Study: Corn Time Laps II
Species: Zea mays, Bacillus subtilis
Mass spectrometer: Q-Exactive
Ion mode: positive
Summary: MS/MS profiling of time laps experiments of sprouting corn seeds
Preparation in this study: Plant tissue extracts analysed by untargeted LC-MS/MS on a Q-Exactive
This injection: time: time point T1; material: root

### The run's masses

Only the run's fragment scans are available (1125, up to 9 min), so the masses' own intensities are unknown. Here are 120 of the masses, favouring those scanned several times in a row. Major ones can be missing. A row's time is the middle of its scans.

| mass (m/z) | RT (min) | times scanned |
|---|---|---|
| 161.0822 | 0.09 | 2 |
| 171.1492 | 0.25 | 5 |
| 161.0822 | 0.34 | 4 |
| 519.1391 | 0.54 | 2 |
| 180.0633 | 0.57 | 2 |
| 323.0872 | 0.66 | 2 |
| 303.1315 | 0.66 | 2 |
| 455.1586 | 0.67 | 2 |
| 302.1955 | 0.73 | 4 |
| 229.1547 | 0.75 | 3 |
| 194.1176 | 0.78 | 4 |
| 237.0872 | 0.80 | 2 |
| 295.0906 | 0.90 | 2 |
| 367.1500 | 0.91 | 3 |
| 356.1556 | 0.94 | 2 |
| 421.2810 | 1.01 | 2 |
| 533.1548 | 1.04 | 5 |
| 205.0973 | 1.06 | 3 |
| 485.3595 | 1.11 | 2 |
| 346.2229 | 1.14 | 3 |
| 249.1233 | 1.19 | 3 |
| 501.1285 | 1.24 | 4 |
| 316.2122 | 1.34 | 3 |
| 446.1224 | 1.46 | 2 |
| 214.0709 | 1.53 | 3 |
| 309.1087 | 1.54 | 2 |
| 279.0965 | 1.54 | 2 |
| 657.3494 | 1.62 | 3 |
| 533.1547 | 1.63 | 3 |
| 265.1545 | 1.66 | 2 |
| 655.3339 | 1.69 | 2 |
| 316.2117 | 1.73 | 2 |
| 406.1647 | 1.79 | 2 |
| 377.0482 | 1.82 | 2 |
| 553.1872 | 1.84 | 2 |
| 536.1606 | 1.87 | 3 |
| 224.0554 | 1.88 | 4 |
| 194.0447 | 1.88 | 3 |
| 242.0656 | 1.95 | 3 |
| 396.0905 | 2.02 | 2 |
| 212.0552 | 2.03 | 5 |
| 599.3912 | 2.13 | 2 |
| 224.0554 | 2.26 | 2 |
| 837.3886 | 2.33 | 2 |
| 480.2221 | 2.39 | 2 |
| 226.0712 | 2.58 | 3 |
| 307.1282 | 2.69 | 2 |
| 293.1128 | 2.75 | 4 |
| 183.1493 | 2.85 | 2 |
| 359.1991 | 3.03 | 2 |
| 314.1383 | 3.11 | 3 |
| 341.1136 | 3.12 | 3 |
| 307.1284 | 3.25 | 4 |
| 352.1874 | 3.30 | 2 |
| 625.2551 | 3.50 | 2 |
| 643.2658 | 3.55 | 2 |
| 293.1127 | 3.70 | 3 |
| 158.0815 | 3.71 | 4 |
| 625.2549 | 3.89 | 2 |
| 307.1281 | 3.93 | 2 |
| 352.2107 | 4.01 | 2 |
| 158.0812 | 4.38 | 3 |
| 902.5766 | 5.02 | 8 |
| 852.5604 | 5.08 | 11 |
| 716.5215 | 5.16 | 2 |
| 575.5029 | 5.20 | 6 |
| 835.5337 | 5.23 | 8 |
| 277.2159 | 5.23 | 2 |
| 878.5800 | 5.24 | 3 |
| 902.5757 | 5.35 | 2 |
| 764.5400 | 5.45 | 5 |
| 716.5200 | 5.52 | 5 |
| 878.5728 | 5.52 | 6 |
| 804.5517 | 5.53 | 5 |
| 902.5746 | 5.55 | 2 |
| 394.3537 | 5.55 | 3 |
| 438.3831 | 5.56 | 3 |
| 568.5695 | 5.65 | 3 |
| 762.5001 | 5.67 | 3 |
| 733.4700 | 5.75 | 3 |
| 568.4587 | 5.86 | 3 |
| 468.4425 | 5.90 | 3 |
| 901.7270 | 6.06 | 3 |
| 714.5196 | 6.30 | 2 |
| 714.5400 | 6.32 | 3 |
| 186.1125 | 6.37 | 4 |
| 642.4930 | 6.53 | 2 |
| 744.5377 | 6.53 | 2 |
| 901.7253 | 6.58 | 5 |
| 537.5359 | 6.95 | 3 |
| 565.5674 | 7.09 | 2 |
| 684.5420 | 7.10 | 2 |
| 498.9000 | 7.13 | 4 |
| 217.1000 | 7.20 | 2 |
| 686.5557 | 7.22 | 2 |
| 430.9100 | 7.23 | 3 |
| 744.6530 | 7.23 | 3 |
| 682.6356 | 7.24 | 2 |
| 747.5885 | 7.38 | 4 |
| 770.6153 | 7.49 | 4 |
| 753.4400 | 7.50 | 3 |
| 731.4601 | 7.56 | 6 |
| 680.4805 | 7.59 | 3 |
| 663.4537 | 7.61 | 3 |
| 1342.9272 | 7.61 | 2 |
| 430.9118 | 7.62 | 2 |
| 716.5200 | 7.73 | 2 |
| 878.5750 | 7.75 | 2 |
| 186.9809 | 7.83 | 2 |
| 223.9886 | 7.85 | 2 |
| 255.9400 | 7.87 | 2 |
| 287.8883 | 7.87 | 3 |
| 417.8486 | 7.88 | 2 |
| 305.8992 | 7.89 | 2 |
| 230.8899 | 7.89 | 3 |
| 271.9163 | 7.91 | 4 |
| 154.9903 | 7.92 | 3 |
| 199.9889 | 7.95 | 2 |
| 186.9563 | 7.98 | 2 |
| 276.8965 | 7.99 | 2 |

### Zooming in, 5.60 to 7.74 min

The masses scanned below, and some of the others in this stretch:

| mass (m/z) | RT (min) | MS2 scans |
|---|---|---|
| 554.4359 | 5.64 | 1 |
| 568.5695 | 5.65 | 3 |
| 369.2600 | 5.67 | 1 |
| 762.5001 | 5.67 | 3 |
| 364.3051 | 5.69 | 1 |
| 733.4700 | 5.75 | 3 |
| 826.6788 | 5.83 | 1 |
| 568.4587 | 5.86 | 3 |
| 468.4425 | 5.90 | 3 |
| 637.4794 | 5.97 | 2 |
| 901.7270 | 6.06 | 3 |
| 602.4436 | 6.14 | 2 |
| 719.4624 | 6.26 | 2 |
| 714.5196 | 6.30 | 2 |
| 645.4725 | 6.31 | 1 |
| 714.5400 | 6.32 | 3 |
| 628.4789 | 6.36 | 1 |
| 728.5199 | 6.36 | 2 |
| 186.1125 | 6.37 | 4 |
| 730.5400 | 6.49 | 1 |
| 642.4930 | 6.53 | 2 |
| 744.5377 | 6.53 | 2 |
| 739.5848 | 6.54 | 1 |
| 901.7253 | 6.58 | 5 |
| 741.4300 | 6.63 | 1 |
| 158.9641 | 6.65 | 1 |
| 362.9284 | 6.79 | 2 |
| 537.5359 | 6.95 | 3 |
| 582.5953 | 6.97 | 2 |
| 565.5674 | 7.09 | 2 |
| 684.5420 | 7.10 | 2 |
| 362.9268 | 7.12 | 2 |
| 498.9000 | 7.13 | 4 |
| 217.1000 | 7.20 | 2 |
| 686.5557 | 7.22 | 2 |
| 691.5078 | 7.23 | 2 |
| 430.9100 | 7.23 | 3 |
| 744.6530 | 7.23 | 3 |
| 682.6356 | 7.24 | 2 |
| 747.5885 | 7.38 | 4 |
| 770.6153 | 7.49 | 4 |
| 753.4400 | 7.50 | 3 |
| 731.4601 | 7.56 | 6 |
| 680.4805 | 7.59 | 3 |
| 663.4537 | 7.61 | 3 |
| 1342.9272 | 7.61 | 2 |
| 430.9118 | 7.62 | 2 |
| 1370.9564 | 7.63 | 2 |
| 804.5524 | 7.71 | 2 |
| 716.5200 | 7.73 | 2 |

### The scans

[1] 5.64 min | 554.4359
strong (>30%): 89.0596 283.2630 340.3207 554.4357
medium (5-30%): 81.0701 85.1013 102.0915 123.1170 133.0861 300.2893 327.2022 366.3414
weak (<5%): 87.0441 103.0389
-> Low-mass fragments fit 133.0861 C6H13O3+, 123.1170 C9H15+, 102.0915 C5H12NO+, 89.0596 C4H9O2+, 85.1013 C6H13+, 81.0701 C6H9+. No formula scored well. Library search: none.

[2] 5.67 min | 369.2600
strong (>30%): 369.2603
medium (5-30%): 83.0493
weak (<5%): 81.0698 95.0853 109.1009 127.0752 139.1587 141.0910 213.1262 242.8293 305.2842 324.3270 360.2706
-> Tentatively 2-[2-(2-dodecoxyethoxy)ethoxy]ethyl formate, CCCCCCCCCCCCOCCOCCOCCOC=O or a related isomer (C19H38O5, [M+Na]+). This ion alone may not settle the call.
Assigned peaks:
- 369.2603 C19H38NaO5+ precursor
- 141.0910 C8H13O2+
- 127.0752 C7H11O2+
- 109.1009 C8H13+
- 95.0853 C7H11+
- 83.0493 C5H7O+
- 81.0698 C6H9+

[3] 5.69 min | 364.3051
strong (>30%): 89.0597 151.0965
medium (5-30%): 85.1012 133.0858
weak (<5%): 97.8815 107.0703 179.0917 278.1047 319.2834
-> Comes out with scan 2, and the two masses fit one molecule, C19H38O5, as [M+Na]+ there and [M+NH4]+ here. Tentatively 2-[2-(2-dodecoxyethoxy)ethoxy]ethyl formate, CCCCCCCCCCCCOCCOCCOCCOC=O or a related isomer (C19H38O5, [M+NH4]+).
Assigned peaks:
- 151.0965 C6H15O4+
- 107.0703 C4H11O3+
- 85.1012 C6H13+

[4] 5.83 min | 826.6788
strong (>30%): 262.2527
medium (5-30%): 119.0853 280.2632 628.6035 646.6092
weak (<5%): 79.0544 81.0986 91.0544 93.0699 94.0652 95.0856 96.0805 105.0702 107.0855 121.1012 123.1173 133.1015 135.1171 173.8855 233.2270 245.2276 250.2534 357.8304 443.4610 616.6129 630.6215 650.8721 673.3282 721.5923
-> Ion C48H92NO9+, likely [M+H]+ of C48H91NO9; structure open.
Assigned peaks:
- 628.6035 C42H78NO2+
- 280.2632 C18H34NO+
- 262.2527 C18H32N+
- 119.0853 C9H11+

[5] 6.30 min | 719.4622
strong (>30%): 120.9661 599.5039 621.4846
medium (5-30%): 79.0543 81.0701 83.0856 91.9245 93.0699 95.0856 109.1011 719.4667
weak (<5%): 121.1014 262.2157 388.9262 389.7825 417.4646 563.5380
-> Ion formula probably C39H69NaO8P+.
Assigned peaks:
- 719.4667 C39H69NaO8P+ precursor
- 621.4846 C39H66NaO4+
- 599.5039 C37H68NaO4+
- 121.1014 C9H13+
- 109.1011 C8H13+
- 95.0856 C7H11+
- 93.0699 C7H9+
- 83.0856 C6H11+
- 81.0701 C6H9+
- 79.0543 C6H7+

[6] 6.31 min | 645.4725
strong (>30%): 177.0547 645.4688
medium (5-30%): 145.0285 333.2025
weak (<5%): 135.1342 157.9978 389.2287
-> Ion formula probably C39H65O7+. A better scan would help confirm this.
Assigned peaks:
- 645.4688 C39H65O7+ precursor
- 177.0547 C10H9O3+
- 145.0285 C9H5O2+

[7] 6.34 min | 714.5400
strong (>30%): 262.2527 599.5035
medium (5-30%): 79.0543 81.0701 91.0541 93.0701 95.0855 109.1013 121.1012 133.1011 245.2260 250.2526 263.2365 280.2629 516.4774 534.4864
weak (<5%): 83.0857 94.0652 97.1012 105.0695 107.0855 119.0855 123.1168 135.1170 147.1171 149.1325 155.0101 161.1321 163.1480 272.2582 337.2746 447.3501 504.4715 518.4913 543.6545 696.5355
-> Low-mass fragments fit 133.1011 C10H13+, 121.1012 C9H13+, 109.1013 C8H13+, 95.0855 C7H11+, 93.0701 C7H9+, 91.0541 C7H7+, 81.0701 C6H9+, 79.0543 C6H7+. Formula candidates: C40H77NO7P+ 0.30. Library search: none.

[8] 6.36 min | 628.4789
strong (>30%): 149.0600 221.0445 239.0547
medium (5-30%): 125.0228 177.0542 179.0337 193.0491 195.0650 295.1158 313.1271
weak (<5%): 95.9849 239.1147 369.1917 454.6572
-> Ion formula probably C35H66NO8+.
Assigned peaks:
- 313.1271 C15H21O7+
- 239.0547 C11H11O6+
- 221.0445 C11H9O5+
- 195.0650 C10H11O4+
- 193.0491 C10H9O4+
- 179.0337 C9H7O4+
- 177.0542 C10H9O3+
- 149.0600 C9H9O2+
- 125.0228 C6H5O3+

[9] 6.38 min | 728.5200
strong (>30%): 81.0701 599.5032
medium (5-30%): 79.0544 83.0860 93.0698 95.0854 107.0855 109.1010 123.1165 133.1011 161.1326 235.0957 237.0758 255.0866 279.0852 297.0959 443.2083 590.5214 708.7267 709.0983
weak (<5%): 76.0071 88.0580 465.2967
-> Tentatively CCCCCC=CCC=CCCCCCCCC(=O)OCC(COP(=O)(O)OC)OC(=O)CCCCCCCC=CCC=CCCCCC or a related isomer (C40H71O8P, [M+NH4]+).
Assigned peaks:
- 599.5032 C39H67O4+
- 465.2967 C23H46O7P+
- 237.0758 C12H13O5+
- 235.0957 C13H15O4+
- 161.1326 C12H17+
- 133.1011 C10H13+
- 123.1165 C9H15+
- 109.1010 C8H13+
- 107.0855 C8H11+
- 95.0854 C7H11+
- 93.0698 C7H9+
- 83.0860 C6H11+
- 81.0701 C6H9+
- 79.0544 C6H7+

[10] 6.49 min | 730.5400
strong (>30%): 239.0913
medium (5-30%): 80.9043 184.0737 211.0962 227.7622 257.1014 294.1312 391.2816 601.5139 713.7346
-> Ion formula probably C40H77NO8P+. A better scan would help confirm this.
Assigned peaks:
- 239.0913 C12H15O5+
- 211.0962 C11H15O4+
- 184.0737 C5H15NO4P+

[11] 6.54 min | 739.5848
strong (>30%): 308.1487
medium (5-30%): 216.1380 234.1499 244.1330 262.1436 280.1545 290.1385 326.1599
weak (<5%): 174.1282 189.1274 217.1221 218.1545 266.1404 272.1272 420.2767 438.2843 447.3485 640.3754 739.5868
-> Formula candidates: C42H79N2O8+ 0.36. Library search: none.

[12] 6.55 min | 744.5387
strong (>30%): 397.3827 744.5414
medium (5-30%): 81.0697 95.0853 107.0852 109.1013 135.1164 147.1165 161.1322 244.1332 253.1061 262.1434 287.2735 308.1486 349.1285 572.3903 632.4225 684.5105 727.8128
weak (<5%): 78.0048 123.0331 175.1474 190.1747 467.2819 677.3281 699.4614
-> Low-mass fragments fit 161.1322 C12H17+, 147.1165 C11H15+, 135.1164 C10H15+, 109.1013 C8H13+, 107.0852 C8H11+, 95.0853 C7H11+, 81.0697 C6H9+. No formula scored well. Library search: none.

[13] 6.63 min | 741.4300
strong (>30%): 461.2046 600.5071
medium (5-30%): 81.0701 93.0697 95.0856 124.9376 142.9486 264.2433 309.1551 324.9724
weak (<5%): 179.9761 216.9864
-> Low-mass fragments fit 95.0856 C7H11+, 93.0697 C7H9+, 81.0701 C6H9+. No formula scored well. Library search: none.

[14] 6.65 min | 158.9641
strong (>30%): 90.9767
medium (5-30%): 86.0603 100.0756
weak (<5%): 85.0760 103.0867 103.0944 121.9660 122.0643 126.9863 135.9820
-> Reads as salt cluster ion.

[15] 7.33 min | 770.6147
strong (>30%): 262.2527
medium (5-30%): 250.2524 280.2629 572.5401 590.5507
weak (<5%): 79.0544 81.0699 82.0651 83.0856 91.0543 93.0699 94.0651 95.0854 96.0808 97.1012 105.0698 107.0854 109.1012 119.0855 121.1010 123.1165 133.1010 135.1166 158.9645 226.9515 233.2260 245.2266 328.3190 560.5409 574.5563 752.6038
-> [M+H]+ of HexCer 38:2;O3, C44H83NO9.
Assigned peaks:
- 590.5507 C38H72NO3+
- 572.5401 C38H70NO2+
- 280.2629 C18H34NO+
- 262.2527 C18H32N+
- 250.2524 C17H32N+
- 121.1010 C9H13+
- 94.0651 C6H8N+

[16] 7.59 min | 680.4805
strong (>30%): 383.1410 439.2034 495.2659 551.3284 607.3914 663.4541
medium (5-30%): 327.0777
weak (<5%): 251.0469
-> Tris(2,4-di-tert-butylphenyl)phosphate, CC(C)(C)c1ccc(OP(=O)(Oc2ccc(C(C)(C)C)cc2C(C)(C)C)Oc2ccc(C(C)(C)C)cc2C(C)(C)C)c(C(C)(C)C)c1 or a close isomer (C42H63O4P, [M+NH4]+).
Possible structures for C42H63O4P [M+NH4]+ (probability):
- Tris(2,4-di-tert-butylphenyl)phosphate, CC(C)(C)c1ccc(OP(=O)(Oc2ccc(C(C)(C)C)cc2C(C)(C)C)Oc2ccc(C(C)(C)C)cc2C(C)(C)C)c(C(C)(C)C)c1 0.42
- other 0.58
Assigned peaks:
- 663.4541 C42H64O4P+
- 607.3914 C38H56O4P+
- 551.3284 C34H48O4P+
- 495.2659 C30H40O4P+
- 439.2034 C26H32O4P+
- 383.1410 C22H24O4P+
- 327.0777 C18H16O4P+

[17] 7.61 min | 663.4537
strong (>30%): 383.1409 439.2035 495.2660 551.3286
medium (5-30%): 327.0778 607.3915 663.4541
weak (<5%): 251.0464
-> Appears at about the same time as scan 16, and the two masses fit one molecule, C42H63O4P, as [M+NH4]+ there and [M+H]+ here. Level 2: Tris(2,4-di-tert-butylphenyl)phosphate | C42H63O4P | [M+H]+ | CC(C)(C)c1ccc(OP(=O)(Oc2ccc(C(C)(C)C)cc2C(C)(C)C)Oc2ccc(C(C)(C)C)cc2C(C)(C)C)c(C(C)(C)C)c1.
Assigned peaks:
- 663.4541 C42H64O4P+ precursor
- 607.3915 C38H56O4P+
- 551.3286 C34H48O4P+
- 495.2660 C30H40O4P+
- 439.2035 C26H32O4P+
- 383.1409 C22H24O4P+

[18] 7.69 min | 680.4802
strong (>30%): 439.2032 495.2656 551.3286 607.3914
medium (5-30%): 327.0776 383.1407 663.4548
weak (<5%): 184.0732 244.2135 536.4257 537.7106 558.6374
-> Tris(2,4-di-tert-butylphenyl)phosphate, CC(C)(C)c1ccc(OP(=O)(Oc2ccc(C(C)(C)C)cc2C(C)(C)C)Oc2ccc(C(C)(C)C)cc2C(C)(C)C)c(C(C)(C)C)c1 or a close isomer (C42H63O4P, [M+NH4]+).
Possible structures for C42H63O4P [M+NH4]+ (probability):
- Tris(2,4-di-tert-butylphenyl)phosphate, CC(C)(C)c1ccc(OP(=O)(Oc2ccc(C(C)(C)C)cc2C(C)(C)C)Oc2ccc(C(C)(C)C)cc2C(C)(C)C)c(C(C)(C)C)c1 0.42
- other 0.58
Assigned peaks:
- 663.4548 C42H64O4P+
- 607.3914 C38H56O4P+
- 551.3286 C34H48O4P+
- 495.2656 C30H40O4P+
- 439.2032 C26H32O4P+
- 383.1407 C22H24O4P+
- 327.0776 C18H16O4P+

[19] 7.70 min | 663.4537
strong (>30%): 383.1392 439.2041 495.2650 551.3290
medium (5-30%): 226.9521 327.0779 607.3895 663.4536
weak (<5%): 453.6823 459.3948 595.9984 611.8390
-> Comes out with scan 16, and together they fit one molecule, C42H63O4P, as [M+NH4]+ there and [M+H]+ here. [M+H]+, C42H63O4P, CC(C)(C)c1ccc(OP(=O)(Oc2ccc(C(C)(C)C)cc2C(C)(C)C)Oc2ccc(C(C)(C)C)cc2C(C)(C)C)c(C(C)(C)C)c1, Tris(2,4-di-tert-butylphenyl)phosphate [level 2].
Assigned peaks:
- 663.4536 C42H64O4P+ precursor
- 607.3895 C38H56O4P+
- 551.3290 C34H48O4P+
- 495.2650 C30H40O4P+
- 439.2041 C26H32O4P+
- 383.1392 C22H24O4P+

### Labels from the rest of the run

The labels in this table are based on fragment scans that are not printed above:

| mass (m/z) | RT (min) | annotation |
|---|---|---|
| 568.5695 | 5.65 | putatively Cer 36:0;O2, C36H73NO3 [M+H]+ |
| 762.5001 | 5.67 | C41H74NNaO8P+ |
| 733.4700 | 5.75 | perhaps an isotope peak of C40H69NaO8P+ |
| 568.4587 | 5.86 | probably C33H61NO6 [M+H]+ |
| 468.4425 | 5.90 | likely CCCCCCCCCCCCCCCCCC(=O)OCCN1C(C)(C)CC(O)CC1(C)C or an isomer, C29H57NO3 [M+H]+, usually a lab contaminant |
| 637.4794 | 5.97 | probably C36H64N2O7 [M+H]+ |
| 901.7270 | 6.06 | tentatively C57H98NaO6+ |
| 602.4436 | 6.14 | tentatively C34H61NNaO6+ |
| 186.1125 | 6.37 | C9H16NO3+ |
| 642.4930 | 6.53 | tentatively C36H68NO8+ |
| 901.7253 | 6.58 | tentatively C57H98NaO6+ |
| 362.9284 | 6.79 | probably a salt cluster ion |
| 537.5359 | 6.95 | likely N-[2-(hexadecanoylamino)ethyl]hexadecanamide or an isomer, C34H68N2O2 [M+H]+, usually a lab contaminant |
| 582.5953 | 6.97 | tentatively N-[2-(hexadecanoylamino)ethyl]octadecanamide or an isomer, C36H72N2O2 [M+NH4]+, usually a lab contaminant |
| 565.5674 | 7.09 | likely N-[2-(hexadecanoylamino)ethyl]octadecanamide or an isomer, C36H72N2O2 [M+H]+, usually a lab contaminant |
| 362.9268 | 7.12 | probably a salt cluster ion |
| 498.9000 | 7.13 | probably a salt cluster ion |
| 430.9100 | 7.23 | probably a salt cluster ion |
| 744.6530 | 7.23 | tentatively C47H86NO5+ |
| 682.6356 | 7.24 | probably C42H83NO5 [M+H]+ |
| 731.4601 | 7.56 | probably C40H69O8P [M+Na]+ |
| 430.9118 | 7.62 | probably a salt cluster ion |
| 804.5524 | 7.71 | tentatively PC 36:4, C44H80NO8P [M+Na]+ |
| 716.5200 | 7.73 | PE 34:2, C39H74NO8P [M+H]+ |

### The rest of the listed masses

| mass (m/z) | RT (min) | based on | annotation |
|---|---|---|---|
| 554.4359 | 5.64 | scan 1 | no label |
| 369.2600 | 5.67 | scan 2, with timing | probably [M+Na]+ of the molecule that gives 364.3051 (tentatively 2-[2-(2-dodecoxyethoxy)ethoxy]ethyl formate or an isomer), usually a lab contaminant |
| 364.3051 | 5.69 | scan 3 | tentatively 2-[2-(2-dodecoxyethoxy)ethoxy]ethyl formate or an isomer, C19H38O5 [M+NH4]+, usually a lab contaminant |
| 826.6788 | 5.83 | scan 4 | probably C48H91NO9 [M+H]+ |
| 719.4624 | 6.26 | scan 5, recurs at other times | tentatively C39H69NaO8P+ (perhaps background, or a peak's tail) |
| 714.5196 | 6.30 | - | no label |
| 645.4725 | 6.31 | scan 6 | tentatively C39H65O7+ |
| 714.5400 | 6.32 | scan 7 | no label |
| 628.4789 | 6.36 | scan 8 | tentatively C35H66NO8+ |
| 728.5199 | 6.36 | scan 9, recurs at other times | tentatively CCCCCC=CCC=CCCCCCCCC(=O)OCC(COP(=O)(O)OC)OC(=O)CCCCCCCC=CCC=CCCCCC or an isomer, C40H71O8P [M+NH4]+ (perhaps background, or a peak's tail) |
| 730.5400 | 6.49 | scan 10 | tentatively C40H77NO8P+ |
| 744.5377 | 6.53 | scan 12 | no label |
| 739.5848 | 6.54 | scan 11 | no label |
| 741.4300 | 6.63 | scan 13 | no label |
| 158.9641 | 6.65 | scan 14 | probably a salt cluster ion |
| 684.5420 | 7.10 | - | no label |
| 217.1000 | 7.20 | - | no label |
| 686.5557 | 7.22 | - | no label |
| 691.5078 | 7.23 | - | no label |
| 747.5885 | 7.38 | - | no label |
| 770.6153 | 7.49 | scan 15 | HexCer 38:2;O3, C44H83NO9 [M+H]+ |
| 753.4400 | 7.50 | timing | probably [M+2Na-H]+ of the molecule that gives 731.4601 (C40H69O8P) |
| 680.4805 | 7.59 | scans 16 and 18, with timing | probably [M+NH4]+ of the molecule that gives 663.4537 (putatively Tris(2,4-di-tert-butylphenyl)phosphate), usually a lab contaminant |
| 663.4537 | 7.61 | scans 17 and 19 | putatively Tris(2,4-di-tert-butylphenyl)phosphate, C42H63O4P [M+H]+, usually a lab contaminant |
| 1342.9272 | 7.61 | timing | probably [2M+NH4]+ of the molecule that gives 663.4537 (putatively Tris(2,4-di-tert-butylphenyl)phosphate), usually a lab contaminant |
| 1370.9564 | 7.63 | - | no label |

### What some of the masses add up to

- At 5.69 min, 2 masses probably come from one molecule, tentatively 2-[2-(2-dodecoxyethoxy)ethoxy]ethyl formate or an isomer (C19H38O5), usually a lab contaminant: 364.3051 [M+NH4]+ and 369.2600 [M+Na]+.
- At 7.56 min, 2 masses probably come from one molecule, C40H69O8P: 731.4601 [M+Na]+ and 753.4400 [M+2Na-H]+.
- At 7.61 min, 3 masses probably come from one molecule, putatively Tris(2,4-di-tert-butylphenyl)phosphate (C42H63O4P), usually a lab contaminant: 663.4537 [M+H]+, 680.4805 [M+NH4]+ and 1342.9272 [2M+NH4]+.